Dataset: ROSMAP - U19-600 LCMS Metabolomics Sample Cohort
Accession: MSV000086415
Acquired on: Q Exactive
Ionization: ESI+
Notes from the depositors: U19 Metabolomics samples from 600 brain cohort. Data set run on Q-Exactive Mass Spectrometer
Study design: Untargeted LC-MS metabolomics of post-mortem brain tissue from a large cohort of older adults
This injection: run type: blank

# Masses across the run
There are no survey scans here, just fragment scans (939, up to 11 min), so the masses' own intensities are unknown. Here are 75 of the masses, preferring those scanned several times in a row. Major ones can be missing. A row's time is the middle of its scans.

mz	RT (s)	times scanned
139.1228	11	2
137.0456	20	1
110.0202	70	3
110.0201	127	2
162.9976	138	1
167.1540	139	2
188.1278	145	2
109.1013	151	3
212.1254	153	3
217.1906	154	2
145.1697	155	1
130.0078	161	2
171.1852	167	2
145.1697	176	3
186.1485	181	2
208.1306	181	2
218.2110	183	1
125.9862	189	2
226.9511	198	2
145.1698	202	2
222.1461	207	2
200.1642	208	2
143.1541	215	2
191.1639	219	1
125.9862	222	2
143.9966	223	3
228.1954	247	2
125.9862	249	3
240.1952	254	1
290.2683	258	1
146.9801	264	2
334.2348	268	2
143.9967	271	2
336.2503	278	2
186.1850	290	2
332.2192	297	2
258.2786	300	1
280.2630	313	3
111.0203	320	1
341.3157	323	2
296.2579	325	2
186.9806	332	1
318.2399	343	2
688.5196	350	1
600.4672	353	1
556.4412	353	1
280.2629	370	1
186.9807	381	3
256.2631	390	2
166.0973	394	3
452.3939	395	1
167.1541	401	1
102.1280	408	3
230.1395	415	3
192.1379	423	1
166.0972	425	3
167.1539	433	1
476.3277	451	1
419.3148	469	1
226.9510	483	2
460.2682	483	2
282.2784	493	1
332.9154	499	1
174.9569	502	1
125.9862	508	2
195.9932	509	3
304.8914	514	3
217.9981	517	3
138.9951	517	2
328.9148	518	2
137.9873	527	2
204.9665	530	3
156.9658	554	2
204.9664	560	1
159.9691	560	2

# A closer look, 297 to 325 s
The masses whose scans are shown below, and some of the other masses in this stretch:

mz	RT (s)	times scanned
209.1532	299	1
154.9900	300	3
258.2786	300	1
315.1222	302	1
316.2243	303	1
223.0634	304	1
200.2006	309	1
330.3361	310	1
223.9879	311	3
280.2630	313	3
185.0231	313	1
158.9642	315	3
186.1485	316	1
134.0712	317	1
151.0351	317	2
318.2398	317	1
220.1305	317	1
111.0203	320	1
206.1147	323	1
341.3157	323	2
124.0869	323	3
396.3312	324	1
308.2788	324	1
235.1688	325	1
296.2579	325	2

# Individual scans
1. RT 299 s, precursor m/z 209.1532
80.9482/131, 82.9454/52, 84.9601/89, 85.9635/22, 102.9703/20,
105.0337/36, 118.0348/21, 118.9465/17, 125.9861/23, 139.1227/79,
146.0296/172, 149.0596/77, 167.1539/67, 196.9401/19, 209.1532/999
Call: Composition C13H21O2+; not identified further. A better scan would help confirm this.

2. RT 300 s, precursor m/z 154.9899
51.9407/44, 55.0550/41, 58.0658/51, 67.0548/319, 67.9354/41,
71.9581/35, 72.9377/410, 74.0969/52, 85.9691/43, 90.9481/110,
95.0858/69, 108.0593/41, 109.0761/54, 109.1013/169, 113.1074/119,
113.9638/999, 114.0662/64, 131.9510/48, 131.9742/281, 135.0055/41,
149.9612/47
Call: Likely iron adduct ion: FeC4H7N2O+.

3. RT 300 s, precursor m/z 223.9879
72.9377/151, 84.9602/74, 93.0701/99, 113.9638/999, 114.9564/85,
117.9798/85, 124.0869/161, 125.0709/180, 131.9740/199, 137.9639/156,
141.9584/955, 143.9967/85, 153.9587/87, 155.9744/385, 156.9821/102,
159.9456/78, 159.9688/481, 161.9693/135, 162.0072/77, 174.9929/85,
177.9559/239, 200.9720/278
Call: Likely inorganic or metal-containing ion.

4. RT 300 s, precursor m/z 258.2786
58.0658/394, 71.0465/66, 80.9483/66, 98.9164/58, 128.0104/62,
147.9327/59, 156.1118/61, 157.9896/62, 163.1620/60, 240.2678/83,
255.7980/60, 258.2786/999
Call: Tentative composition C16H36NO+.

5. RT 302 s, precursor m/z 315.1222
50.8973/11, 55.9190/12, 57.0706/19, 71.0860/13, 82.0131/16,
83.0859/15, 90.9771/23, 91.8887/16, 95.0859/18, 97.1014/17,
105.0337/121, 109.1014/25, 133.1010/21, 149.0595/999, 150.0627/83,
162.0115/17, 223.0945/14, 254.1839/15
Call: [M+H]+ of C18H18O5, probably Diethylene glycol dibenzoate, O=C(OCCOCCOC(=O)c1ccccc1)c1ccccc1.
Annotated peaks: 149.0595 = C9H9O2+ (*CCOC(=O)c1ccccc1); 105.0337 = C7H5O+ benzoyl
Ranked candidates for C18H18O5 [M+H]+: 83% Diethylene glycol dibenzoate, O=C(OCCOCCOC(=O)c1ccccc1)c1ccccc1; 17% something else

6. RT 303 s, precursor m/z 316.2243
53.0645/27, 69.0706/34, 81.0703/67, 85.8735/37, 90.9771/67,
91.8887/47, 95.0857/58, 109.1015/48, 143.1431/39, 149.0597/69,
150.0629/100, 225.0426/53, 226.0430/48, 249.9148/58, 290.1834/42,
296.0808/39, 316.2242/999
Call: Composition C18H31NNaO2+; not identified further. This ion alone may not settle the call.

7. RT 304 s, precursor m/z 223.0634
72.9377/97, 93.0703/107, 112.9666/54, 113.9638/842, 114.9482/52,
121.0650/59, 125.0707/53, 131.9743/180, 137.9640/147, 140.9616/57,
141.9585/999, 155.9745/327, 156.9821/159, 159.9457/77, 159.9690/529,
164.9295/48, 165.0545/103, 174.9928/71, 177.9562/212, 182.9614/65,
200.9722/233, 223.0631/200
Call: Likely inorganic or metal-containing ion.

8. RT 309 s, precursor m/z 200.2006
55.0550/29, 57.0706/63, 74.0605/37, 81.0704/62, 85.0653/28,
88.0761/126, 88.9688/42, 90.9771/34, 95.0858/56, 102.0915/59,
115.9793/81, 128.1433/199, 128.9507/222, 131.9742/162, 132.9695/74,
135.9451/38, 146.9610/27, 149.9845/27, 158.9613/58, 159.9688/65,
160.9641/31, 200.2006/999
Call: Likely formula C12H25NO ([M+H]+, ion C12H26NO+).

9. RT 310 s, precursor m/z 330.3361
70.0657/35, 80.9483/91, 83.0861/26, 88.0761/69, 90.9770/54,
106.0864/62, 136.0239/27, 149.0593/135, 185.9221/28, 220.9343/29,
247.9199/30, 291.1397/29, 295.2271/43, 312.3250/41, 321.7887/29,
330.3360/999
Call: Composition C20H44NO2+; not identified further. A better scan would help confirm this.

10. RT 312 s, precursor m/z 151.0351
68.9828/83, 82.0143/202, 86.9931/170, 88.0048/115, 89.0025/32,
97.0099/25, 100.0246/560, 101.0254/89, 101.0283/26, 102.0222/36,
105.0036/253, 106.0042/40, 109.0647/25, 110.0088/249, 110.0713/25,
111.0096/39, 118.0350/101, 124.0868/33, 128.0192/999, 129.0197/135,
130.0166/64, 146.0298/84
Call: Likely magnesium adduct ion: MgC5H7N2O2+.

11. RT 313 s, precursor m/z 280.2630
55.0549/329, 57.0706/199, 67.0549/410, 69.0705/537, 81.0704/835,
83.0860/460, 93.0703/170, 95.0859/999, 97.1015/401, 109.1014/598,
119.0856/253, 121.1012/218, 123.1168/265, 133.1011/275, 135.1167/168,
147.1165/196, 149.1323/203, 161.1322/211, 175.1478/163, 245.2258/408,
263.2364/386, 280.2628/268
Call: A weak lead: FA 18:2 amide, C18H33NO, [M+H]+.
Annotated peaks: 280.2628 = C18H34NO+ precursor; 263.2364 = C18H31O+ (NH3 lost); 245.2258 = C18H29+ (H2O + NH3 lost); 149.1323 = C11H17+ (C7H17NO lost); 147.1165 = C11H15+; 135.1167 = C10H15+ (C8H19NO lost); 133.1011 = C10H13+; 123.1168 = C9H15+ (C9H19NO lost); 121.1012 = C9H13+ (C9H21NO lost); 119.0856 = C9H11+; 109.1014 = C8H13+ (C10H21NO lost); 97.1015 = C7H13+ (C11H21NO lost); 95.0859 = C7H11+ (C11H23NO lost); 93.0703 = C7H9+ (C11H25NO lost); 83.0860 = C6H11+ (C12H23NO lost); 81.0704 = C6H9+ (C12H25NO lost); 69.0705 = C5H9+; 67.0549 = C5H7+; 57.0706 = C4H9+; 55.0549 = C4H7+

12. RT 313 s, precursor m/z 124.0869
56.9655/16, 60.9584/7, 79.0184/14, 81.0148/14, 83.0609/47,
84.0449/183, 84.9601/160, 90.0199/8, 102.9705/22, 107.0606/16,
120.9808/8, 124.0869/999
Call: Tentative composition C6H10N3+. A better scan would help confirm this.

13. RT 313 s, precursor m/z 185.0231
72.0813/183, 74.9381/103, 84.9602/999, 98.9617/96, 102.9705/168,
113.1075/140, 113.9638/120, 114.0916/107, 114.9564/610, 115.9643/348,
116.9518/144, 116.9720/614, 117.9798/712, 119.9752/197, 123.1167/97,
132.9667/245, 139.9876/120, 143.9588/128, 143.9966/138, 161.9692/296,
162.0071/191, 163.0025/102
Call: No formula scored well. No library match.

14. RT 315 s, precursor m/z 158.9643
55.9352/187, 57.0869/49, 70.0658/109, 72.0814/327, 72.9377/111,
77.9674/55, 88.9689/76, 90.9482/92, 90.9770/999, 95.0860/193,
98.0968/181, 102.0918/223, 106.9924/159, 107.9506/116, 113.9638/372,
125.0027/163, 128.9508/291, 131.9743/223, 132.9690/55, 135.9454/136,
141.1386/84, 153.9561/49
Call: Likely salt cluster ion.

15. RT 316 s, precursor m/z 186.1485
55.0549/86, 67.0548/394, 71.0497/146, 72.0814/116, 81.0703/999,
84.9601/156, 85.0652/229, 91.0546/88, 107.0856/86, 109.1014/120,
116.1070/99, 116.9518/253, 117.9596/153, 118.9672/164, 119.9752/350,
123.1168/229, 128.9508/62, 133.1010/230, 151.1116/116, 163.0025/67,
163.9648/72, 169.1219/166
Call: Likely formula C10H16O2 ([M+NH4]+, ion C10H20NO2+).
Annotated peaks: 169.1219 = C10H17O2+ (NH3 lost); 151.1116 = C10H15O+ (H2O + NH3 lost); 133.1010 = C10H13+ (2 H2O + NH3 lost); 123.1168 = C9H15+ (CH5NO2 lost); 109.1014 = C8H13+ (C2H7NO2 lost); 107.0856 = C8H11+; 91.0546 = C7H7+; 85.0652 = C5H9O+ (C5H11NO lost); 81.0703 = C6H9+ (C4H11NO2 lost); 71.0497 = C4H7O+ (C6H13NO lost); 67.0548 = C5H7+ (C5H13NO2 lost); 55.0549 = C4H7+ (C6H13NO2 lost)

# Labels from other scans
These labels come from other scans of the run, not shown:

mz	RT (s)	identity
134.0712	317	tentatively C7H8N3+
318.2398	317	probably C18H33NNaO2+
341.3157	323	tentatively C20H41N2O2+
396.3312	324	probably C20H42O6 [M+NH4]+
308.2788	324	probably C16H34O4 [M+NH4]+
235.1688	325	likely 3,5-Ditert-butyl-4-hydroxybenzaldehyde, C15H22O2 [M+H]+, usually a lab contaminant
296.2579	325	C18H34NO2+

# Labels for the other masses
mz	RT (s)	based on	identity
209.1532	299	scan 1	probably C13H21O2+
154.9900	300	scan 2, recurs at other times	probably an iron adduct ion (perhaps background, or a peak's tail)
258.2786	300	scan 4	tentatively C16H36NO+
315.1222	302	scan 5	likely Diethylene glycol dibenzoate, C18H18O5 [M+H]+, usually a lab contaminant
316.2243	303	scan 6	probably C18H31NNaO2+
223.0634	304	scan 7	probably an inorganic or metal-containing ion
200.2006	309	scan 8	probably C12H25NO [M+H]+
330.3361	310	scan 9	probably C20H44NO2+
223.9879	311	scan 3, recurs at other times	probably an inorganic or metal-containing ion (perhaps background, or a peak's tail)
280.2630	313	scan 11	tentatively FA 18:2 amide, C18H33NO [M+H]+
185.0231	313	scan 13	unknown
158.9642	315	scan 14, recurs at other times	probably a salt cluster ion (perhaps background, or a peak's tail)
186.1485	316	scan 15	probably C10H16O2 [M+NH4]+
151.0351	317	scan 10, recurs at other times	probably a magnesium adduct ion (perhaps background, or a peak's tail)
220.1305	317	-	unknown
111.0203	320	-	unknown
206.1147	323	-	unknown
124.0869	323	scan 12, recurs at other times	tentatively C6H10N3+ (perhaps background, or a peak's tail)